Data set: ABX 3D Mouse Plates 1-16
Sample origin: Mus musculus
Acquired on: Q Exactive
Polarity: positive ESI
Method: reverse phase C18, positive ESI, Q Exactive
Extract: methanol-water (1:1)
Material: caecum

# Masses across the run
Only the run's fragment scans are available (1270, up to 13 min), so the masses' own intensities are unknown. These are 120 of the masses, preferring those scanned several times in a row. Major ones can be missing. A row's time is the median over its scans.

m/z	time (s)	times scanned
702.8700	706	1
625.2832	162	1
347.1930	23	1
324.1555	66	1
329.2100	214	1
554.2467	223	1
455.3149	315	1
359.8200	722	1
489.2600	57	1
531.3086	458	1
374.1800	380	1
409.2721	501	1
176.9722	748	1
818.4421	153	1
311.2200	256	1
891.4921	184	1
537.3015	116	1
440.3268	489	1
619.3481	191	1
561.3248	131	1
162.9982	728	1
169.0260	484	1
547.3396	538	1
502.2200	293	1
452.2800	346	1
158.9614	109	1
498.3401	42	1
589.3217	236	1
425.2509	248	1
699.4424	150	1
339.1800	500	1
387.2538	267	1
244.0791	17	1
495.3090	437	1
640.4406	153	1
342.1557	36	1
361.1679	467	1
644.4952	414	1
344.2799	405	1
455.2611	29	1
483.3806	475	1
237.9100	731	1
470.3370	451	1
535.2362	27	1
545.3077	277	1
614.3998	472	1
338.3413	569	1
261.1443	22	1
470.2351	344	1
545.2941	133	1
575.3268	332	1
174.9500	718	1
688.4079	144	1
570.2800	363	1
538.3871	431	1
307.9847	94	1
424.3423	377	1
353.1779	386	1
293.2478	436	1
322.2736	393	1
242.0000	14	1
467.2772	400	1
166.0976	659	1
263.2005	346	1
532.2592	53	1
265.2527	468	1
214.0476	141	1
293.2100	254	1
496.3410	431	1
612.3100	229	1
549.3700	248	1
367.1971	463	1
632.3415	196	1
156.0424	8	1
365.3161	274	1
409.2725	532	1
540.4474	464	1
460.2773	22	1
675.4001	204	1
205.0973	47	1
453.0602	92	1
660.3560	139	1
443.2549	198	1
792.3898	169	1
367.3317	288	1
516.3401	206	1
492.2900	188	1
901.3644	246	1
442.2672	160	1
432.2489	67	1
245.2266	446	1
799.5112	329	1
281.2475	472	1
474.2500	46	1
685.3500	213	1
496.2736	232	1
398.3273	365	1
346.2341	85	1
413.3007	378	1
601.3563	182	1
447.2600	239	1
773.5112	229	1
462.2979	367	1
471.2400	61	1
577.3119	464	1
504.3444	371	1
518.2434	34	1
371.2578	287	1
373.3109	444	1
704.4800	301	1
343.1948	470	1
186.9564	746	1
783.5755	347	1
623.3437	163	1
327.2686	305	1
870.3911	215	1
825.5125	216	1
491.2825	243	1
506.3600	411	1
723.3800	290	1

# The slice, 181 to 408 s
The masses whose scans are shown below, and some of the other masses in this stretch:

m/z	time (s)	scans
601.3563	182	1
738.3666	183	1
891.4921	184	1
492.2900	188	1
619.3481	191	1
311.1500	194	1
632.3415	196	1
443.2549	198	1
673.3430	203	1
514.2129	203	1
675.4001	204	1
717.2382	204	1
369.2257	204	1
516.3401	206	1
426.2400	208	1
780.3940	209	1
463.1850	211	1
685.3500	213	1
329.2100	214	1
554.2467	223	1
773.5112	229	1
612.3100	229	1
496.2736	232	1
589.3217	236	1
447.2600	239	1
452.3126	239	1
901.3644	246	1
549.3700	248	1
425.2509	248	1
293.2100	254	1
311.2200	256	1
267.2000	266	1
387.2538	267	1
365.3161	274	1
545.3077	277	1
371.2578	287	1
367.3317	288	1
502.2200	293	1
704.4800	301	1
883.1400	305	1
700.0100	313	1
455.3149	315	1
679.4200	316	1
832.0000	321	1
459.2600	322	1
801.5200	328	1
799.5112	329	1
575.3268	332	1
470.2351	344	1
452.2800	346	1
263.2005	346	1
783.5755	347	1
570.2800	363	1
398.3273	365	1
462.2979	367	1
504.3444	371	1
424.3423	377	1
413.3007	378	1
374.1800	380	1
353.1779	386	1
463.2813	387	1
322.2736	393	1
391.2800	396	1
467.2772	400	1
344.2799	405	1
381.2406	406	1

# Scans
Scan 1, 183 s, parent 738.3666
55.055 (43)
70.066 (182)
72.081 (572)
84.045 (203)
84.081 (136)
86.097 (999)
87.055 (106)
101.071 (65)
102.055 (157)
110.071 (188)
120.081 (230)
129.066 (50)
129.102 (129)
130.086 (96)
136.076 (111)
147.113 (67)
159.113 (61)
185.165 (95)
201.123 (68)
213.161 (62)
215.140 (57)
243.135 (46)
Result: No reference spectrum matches. Tentative formulas, best first: C32H56N3O16+, score 0.08. Fragments with one fitting formula: 159.113 C7H15N2O2+, 147.113 C6H15N2O2+, 136.076 C8H10NO+, 130.086 C6H12NO2+, 129.102 C6H13N2O+, 120.081 C8H10N+, 110.071 C5H8N3+, 102.055 C4H8NO2+, 101.071 C4H9N2O+, 87.055 C3H7N2O+, 86.097 C5H12N+, 84.081 C5H10N+, 84.045 C4H6NO+, 72.081 C4H10N+, 70.066 C4H8N+.

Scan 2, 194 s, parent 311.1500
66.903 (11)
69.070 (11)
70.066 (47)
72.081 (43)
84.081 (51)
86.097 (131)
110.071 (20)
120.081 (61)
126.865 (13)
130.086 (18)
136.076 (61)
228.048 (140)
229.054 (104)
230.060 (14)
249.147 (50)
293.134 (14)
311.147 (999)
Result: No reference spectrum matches. No confident formula. Fragments with one fitting formula: 136.076 C8H10NO+, 120.081 C8H10N+, 110.071 C5H8N3+, 86.097 C5H12N+, 84.081 C5H10N+, 72.081 C4H10N+, 70.066 C4H8N+, 69.070 C5H9+.

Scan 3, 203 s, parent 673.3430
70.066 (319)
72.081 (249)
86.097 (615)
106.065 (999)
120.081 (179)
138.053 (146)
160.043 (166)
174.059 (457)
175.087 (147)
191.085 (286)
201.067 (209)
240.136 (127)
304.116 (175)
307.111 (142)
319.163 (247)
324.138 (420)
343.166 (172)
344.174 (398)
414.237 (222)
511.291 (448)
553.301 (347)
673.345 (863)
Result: Ion C32H50N4NaO10+, likely [M+Na]+ of C32H50N4O10; structure open. This scan alone may not settle the call. (p = 0.82).
Assigned peaks:
  m/z 70.066 C4H8N+
  m/z 72.081 C4H10N+
  m/z 86.097 C5H12N+
  m/z 106.065 C7H8N+
  m/z 120.081 C8H10N+
  m/z 138.053 C5H9NNaO2+
  m/z 175.087 C10H11N2O+
  m/z 191.085 C15H11+
  m/z 201.067 C11H9N2O2+
  m/z 240.136 C14H19NNaO+
  m/z 304.116 C14H19NNaO5+
  m/z 319.163 C15H24N2NaO4+
  m/z 343.166 C19H23N2O4+
  m/z 344.174 C20H23N3NaO+
  m/z 414.237 C21H33N3NaO4+
  m/z 673.345 C32H50N4NaO10+ (precursor)

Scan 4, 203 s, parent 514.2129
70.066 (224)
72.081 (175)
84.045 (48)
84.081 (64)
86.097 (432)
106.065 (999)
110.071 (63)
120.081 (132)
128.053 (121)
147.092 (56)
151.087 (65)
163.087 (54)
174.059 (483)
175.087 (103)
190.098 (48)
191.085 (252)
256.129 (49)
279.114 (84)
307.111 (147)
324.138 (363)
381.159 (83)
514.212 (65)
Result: Ion C25H32N5O5S+, likely [M+H]+ of C25H31N5O5S; structure open. (p = 0.77).
Assigned peaks:
  m/z 70.066 C4H8N+
  m/z 72.081 C4H10N+
  m/z 84.045 C4H6NO+
  m/z 84.081 C5H10N+
  m/z 86.097 C5H12N+
  m/z 106.065 C7H8N+
  m/z 110.071 C5H8N3+
  m/z 120.081 C8H10N+
  m/z 128.053 C6H10NS+
  m/z 147.092 C9H11N2+
  m/z 151.087 C8H11N2O+
  m/z 163.087 C9H11N2O+
  m/z 174.059 C7H12NO2S+
  m/z 175.087 C10H11N2O+
  m/z 190.098 C10H12N3O+
  m/z 191.085 C7H15N2O2S+
  m/z 256.129 C11H18N3O4+
  m/z 307.111 C15H19N2O3S+
  m/z 381.159 C17H25N4O4S+
  m/z 514.212 C25H32N5O5S+ (precursor)

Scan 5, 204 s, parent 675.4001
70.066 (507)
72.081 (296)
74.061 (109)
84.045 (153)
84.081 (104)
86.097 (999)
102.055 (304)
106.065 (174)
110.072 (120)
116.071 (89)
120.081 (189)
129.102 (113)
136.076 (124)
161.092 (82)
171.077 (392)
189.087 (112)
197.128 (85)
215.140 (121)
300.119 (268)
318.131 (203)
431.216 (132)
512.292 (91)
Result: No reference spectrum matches. No confident formula. Fragments with one fitting formula: 171.077 C7H11N2O3+, 161.092 C6H13N2O3+, 136.076 C8H10NO+, 129.102 C6H13N2O+, 120.081 C8H10N+, 116.071 C5H10NO2+, 110.072 C5H8N3+, 106.065 C7H8N+, 102.055 C4H8NO2+, 86.097 C5H12N+, 84.081 C5H10N+, 84.045 C4H6NO+, 74.061 C3H8NO+, 72.081 C4H10N+, 70.066 C4H8N+.

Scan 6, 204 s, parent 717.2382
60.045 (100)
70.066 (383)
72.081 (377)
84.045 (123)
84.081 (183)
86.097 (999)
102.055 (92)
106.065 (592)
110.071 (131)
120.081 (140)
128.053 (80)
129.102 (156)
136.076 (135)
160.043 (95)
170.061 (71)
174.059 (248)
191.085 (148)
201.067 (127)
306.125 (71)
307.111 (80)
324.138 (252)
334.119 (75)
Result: Tentative composition C32H41N6O9S2+. (p = 0.89). Likely class: Carboxylic acids and derivatives.
Assigned peaks:
  m/z 60.045 C2H6NO+
  m/z 70.066 C4H8N+
  m/z 72.081 C4H10N+
  m/z 84.045 C4H6NO+
  m/z 84.081 C5H10N+
  m/z 86.097 C5H12N+
  m/z 102.055 C4H8NO2+
  m/z 106.065 C7H8N+
  m/z 110.071 C5H8N3+
  m/z 120.081 C8H10N+
  m/z 128.053 C6H10NS+
  m/z 129.102 C6H13N2O+
  m/z 136.076 C8H10NO+
  m/z 160.043 C6H10NO2S+
  m/z 174.059 C7H12NO2S+
  m/z 191.085 C7H15N2O2S+

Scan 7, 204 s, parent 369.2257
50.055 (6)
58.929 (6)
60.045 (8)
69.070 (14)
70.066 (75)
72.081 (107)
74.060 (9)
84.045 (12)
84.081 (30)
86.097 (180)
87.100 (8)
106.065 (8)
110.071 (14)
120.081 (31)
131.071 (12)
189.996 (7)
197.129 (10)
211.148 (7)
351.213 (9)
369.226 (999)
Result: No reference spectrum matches. Tentative formulas, best first: C16H29N6O4+, score 0.34. Fragments with one fitting formula: 131.071 C6H11O3+, 120.081 C8H10N+, 110.071 C5H8N3+, 86.097 C5H12N+, 84.081 C5H10N+, 84.045 C4H6NO+, 74.060 C3H8NO+, 72.081 C4H10N+, 70.066 C4H8N+, 69.070 C5H9+.

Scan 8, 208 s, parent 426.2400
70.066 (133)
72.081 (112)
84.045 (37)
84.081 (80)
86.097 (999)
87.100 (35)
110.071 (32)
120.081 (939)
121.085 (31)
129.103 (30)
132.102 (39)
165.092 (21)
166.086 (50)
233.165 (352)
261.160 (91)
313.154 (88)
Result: Ion C24H32N3O4+, likely [M+H]+ of C24H31N3O4; structure open. (p = 0.97). Likely class: Polypeptides.
Chance of each structure for C24H31N3O4 [M+H]+:
  Phe-Leu-Phe, CC(C)CC(NC(=O)C(N)Cc1ccccc1)C(=O)NC(Cc1ccccc1)C(=O)O, p=25%
  Leu-Phe-Phe, CC(C)CC(N)C(=O)NC(Cc1ccccc1)C(=O)NC(Cc1ccccc1)C(=O)O, p=14%
  Phe-Phe-Leu, CC(C)CC(NC(=O)C(Cc1ccccc1)NC(=O)C(N)Cc1ccccc1)C(=O)O, p=4%
  Phe-Ile-Phe, CCC(C)C(NC(=O)C(N)Cc1ccccc1)C(=O)NC(Cc1ccccc1)C(=O)O, p=3%
  none of these, p=54%
Assigned peaks:
  m/z 70.066 C4H8N+
  m/z 72.081 C4H10N+
  m/z 84.081 C5H10N+
  m/z 86.097 C5H12N+
  m/z 120.081 C8H10N+
  m/z 166.086 C9H12NO2+
  m/z 233.165 C14H21N2O+
  m/z 261.160 C15H21N2O2+
  m/z 313.154 C18H21N2O3+

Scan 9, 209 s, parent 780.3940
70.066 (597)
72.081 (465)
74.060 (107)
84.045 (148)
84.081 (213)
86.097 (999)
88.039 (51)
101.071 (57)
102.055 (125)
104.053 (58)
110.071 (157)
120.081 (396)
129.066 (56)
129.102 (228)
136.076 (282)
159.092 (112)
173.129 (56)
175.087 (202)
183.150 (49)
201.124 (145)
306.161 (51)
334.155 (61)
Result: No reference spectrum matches. No confident formula. Fragments with one fitting formula: 173.129 C8H17N2O2+, 159.092 C10H11N2+, 136.076 C8H10NO+, 129.102 C6H13N2O+, 129.066 C5H9N2O2+, 120.081 C8H10N+, 110.071 C5H8N3+, 102.055 C4H8NO2+, 101.071 C4H9N2O+, 88.039 C3H6NO2+, 86.097 C5H12N+, 84.081 C5H10N+, 84.045 C4H6NO+, 74.060 C3H8NO+, 72.081 C4H10N+, 70.066 C4H8N+.

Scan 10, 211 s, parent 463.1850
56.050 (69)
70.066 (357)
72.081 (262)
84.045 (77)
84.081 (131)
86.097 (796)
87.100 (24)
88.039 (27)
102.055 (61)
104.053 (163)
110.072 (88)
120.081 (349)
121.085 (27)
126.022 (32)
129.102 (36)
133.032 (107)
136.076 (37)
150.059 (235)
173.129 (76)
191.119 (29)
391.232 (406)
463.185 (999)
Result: Tentatively Diferuloyl putrescine, COc1cc(C=CC(=O)NCCCCNC(=O)C=Cc2ccc(O)c(OC)c2)ccc1O (C24H28N2O6, [M+Na]+). (p = 0.63). Likely class: Cinnamic acids and derivatives.
Chance of each structure for C24H28N2O6 [M+Na]+:
  Diferuloyl putrescine, COc1cc(C=CC(=O)NCCCCNC(=O)C=Cc2ccc(O)c(OC)c2)ccc1O, p=63%
  COc1ccc(C=CC(=O)NCCCCNC(=O)C=Cc2ccc(OC)c(O)c2)cc1O, p=5%
  none of these, p=32%
Assigned peaks:
  m/z 56.050 C3H6N+
  m/z 70.066 C4H8N+
  m/z 72.081 C4H10N+
  m/z 84.045 C4H6NO+
  m/z 84.081 C5H10N+
  m/z 86.097 C5H12N+
  m/z 102.055 C4H8NO2+
  m/z 120.081 C8H10N+
  m/z 129.102 C6H13N2O+
  m/z 136.076 C8H10NO+
  m/z 173.129 C8H17N2O2+
  m/z 463.185 C24H28N2NaO6+ (precursor)

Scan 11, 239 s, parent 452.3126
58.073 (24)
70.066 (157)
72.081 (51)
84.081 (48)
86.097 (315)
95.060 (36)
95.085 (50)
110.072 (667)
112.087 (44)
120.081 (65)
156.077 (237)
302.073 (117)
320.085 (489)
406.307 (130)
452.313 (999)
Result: Tentative composition C24H42N3O5+. (p = 0.62).
Chance of each structure for C24H41N3O5 [M+H]+:
  O=C(O)CCCCCCCCCCCCCCCCC(=O)NC(Cc1cnc[nH]1)C(=O)O (in silico), p=21%
  none of these, p=79%
Assigned peaks:
  m/z 70.066 C4H8N+
  m/z 72.081 C4H10N+
  m/z 84.081 C5H10N+
  m/z 86.097 C5H12N+
  m/z 95.060 C5H7N2+
  m/z 95.085 C7H11+
  m/z 110.072 C5H8N3+
  m/z 112.087 C5H10N3+
  m/z 120.081 C8H10N+
  m/z 156.077 C6H10N3O2+
  m/z 406.307 C23H40N3O3+ loss of CH2O2
  m/z 452.313 C24H42N3O5+ (precursor)

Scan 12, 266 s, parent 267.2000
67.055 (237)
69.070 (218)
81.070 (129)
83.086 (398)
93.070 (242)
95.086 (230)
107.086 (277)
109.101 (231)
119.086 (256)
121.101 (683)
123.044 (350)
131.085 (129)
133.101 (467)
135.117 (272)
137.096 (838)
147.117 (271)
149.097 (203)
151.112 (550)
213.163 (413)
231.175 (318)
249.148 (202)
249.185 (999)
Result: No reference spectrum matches. No confident formula. Fragments with one fitting formula: 67.055 C5H7+.

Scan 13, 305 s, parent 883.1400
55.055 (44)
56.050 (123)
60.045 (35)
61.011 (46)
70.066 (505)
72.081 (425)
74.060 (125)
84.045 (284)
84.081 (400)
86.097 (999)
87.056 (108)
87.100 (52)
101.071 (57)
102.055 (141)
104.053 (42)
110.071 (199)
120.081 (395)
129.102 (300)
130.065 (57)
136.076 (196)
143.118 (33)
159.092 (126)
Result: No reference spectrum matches. No confident formula. Fragments with one fitting formula: 159.092 C10H11N2+, 136.076 C8H10NO+, 130.065 C9H8N+, 129.102 C6H13N2O+, 120.081 C8H10N+, 110.071 C5H8N3+, 102.055 C4H8NO2+, 101.071 C4H9N2O+, 87.056 C3H7N2O+, 86.097 C5H12N+, 84.081 C5H10N+, 84.045 C4H6NO+, 74.060 C3H8NO+, 72.081 C4H10N+, 70.066 C4H8N+, 56.050 C3H6N+.

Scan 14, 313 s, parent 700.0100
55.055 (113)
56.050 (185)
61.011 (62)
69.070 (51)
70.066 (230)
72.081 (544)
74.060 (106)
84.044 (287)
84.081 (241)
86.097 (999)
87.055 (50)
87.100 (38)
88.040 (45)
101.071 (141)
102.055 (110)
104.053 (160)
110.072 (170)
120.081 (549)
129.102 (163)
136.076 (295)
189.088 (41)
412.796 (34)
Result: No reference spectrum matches. No confident formula. Fragments with one fitting formula: 136.076 C8H10NO+, 129.102 C6H13N2O+, 120.081 C8H10N+, 110.072 C5H8N3+, 102.055 C4H8NO2+, 101.071 C4H9N2O+, 87.055 C3H7N2O+, 86.097 C5H12N+, 84.081 C5H10N+, 84.044 C4H6NO+, 74.060 C3H8NO+, 72.081 C4H10N+, 70.066 C4H8N+, 69.070 C5H9+, 56.050 C3H6N+, 55.055 C4H7+.

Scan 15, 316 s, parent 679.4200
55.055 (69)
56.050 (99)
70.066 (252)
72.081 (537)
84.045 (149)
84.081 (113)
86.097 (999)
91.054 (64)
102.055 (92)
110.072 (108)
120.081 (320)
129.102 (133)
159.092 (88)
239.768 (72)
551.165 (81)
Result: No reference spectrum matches. No confident formula. Fragments with one fitting formula: 159.092 C10H11N2+, 129.102 C6H13N2O+, 120.081 C8H10N+, 110.072 C5H8N3+, 102.055 C4H8NO2+, 91.054 C7H7+, 86.097 C5H12N+, 84.081 C5H10N+, 84.045 C4H6NO+, 72.081 C4H10N+, 70.066 C4H8N+, 56.050 C3H6N+, 55.055 C4H7+.

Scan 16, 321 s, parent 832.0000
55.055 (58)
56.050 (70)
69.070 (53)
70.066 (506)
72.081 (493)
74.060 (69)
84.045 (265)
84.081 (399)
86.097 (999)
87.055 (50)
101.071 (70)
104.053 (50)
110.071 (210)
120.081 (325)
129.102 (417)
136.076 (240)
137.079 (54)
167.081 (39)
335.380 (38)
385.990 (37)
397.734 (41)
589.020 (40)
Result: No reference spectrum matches. No confident formula. Fragments with one fitting formula: 136.076 C8H10NO+, 129.102 C6H13N2O+, 120.081 C8H10N+, 110.071 C5H8N3+, 101.071 C4H9N2O+, 87.055 C3H7N2O+, 86.097 C5H12N+, 84.081 C5H10N+, 84.045 C4H6NO+, 74.060 C3H8NO+, 72.081 C4H10N+, 70.066 C4H8N+, 69.070 C5H9+, 56.050 C3H6N+, 55.055 C4H7+.

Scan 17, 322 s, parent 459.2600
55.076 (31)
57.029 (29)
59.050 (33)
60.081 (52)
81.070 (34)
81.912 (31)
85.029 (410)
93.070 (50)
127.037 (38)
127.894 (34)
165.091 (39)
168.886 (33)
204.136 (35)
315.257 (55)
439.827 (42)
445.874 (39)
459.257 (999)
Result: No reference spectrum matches. No confident formula. Fragments with one fitting formula: 93.070 C7H9+, 85.029 C4H5O2+, 81.070 C6H9+, 60.081 C3H10N+, 59.050 C3H7O+.

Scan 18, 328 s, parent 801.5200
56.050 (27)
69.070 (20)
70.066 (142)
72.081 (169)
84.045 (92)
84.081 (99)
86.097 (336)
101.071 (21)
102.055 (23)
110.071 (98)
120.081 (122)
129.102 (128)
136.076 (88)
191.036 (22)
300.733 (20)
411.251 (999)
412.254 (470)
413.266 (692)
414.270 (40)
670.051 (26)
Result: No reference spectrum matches. No confident formula. Fragments with one fitting formula: 136.076 C8H10NO+, 129.102 C6H13N2O+, 120.081 C8H10N+, 110.071 C5H8N3+, 86.097 C5H12N+, 84.081 C5H10N+, 84.045 C4H6NO+, 72.081 C4H10N+, 70.066 C4H8N+.

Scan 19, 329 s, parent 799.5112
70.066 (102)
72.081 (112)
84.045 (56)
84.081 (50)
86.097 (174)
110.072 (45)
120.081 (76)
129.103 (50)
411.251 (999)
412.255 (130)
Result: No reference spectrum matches. No confident formula. Fragments with one fitting formula: 120.081 C8H10N+, 86.097 C5H12N+, 84.045 C4H6NO+, 72.081 C4H10N+, 70.066 C4H8N+.

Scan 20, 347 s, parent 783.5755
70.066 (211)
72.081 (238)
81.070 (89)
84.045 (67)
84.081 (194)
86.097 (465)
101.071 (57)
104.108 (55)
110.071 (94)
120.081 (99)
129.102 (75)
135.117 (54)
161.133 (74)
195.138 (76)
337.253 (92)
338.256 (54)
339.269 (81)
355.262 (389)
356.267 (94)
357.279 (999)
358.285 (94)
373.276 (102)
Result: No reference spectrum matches. No confident formula. Fragments with one fitting formula: 161.133 C12H17+, 135.117 C10H15+, 129.102 C6H13N2O+, 120.081 C8H10N+, 110.071 C5H8N3+, 104.108 C5H14NO+, 101.071 C4H9N2O+, 86.097 C5H12N+, 84.081 C5H10N+, 84.045 C4H6NO+, 81.070 C6H9+, 72.081 C4H10N+, 70.066 C4H8N+.

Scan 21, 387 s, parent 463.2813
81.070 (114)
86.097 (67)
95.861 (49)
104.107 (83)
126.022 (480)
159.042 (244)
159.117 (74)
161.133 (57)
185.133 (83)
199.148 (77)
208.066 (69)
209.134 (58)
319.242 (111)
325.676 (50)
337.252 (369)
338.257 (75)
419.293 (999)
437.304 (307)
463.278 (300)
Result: Tentative composition C23H44O7P+. This ion alone may not settle the call. (p = 0.62).
Assigned peaks:
  m/z 81.070 C6H9+
  m/z 159.042 C3H12O5P+
  m/z 159.117 C12H15+
  m/z 161.133 C12H17+
  m/z 185.133 C14H17+
  m/z 199.148 C15H19+
  m/z 209.134 C16H17+
  m/z 337.252 C17H38O4P+
  m/z 419.293 C22H44O5P+ loss of CO2
  m/z 463.278 C23H44O7P+ (precursor)

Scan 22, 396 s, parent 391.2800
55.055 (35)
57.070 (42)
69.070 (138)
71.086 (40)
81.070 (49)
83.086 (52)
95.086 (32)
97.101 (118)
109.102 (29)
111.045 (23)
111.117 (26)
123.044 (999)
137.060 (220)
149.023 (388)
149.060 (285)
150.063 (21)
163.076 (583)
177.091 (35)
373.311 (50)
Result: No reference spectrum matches. No confident formula. Fragments with one fitting formula: 123.044 C7H7O2+, 97.101 C7H13+, 83.086 C6H11+, 69.070 C5H9+.

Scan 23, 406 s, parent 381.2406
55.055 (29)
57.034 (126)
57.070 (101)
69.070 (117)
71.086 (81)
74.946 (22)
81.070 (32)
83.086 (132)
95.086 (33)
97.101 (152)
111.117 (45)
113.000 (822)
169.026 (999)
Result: Tentative composition C23H34NaO3+. This ion alone may not settle the call. (p = 0.72).
Assigned peaks:
  m/z 57.034 C3H5O+
  m/z 57.070 C4H9+
  m/z 69.070 C5H9+
  m/z 71.086 C5H11+
  m/z 83.086 C6H11+
  m/z 97.101 C7H13+
  m/z 111.117 C8H15+
  m/z 169.026 C9H6NaO2+

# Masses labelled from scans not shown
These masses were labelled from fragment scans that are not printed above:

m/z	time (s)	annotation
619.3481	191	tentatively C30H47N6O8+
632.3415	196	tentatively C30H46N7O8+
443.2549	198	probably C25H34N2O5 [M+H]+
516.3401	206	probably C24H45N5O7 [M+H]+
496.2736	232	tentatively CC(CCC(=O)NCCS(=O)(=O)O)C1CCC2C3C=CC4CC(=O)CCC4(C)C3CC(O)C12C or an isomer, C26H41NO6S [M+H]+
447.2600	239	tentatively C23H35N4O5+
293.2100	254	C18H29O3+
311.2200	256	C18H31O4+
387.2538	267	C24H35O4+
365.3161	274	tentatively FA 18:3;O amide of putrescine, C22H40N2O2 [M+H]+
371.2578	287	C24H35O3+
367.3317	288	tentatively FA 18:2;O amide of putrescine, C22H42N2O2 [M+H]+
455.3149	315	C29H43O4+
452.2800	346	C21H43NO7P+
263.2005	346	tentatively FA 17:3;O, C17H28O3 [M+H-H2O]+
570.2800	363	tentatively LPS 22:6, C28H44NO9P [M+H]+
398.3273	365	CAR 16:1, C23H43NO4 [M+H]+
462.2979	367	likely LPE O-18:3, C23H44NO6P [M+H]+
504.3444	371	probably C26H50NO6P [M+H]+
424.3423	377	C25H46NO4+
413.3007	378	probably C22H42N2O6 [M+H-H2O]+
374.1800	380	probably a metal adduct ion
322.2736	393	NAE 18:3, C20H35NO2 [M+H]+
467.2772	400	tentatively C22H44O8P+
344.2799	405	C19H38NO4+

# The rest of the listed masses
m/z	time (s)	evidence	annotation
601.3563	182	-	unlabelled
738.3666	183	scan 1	unlabelled
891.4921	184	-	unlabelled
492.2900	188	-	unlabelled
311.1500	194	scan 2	unlabelled
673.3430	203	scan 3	probably C32H50N4O10 [M+Na]+
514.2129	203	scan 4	probably C25H31N5O5S [M+H]+
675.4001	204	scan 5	unlabelled
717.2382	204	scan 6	tentatively C32H41N6O9S2+
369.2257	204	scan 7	unlabelled
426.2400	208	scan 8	probably C24H31N3O4 [M+H]+
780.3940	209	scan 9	unlabelled
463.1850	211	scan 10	tentatively Diferuloyl putrescine, C24H28N2O6 [M+Na]+
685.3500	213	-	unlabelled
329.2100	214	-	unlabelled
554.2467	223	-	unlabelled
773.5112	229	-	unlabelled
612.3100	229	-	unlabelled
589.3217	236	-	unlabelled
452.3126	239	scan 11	tentatively C24H42N3O5+
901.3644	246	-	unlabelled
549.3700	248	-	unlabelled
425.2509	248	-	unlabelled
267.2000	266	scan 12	unlabelled
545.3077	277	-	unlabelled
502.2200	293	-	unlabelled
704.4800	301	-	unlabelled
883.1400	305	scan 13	unlabelled
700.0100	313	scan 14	unlabelled
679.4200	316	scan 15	unlabelled
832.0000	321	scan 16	unlabelled
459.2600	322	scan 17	unlabelled
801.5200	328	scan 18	unlabelled
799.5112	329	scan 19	unlabelled
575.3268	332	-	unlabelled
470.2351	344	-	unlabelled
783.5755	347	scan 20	unlabelled
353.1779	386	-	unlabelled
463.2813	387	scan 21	tentatively C23H44O7P+
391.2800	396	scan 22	unlabelled
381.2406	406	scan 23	tentatively C23H34NaO3+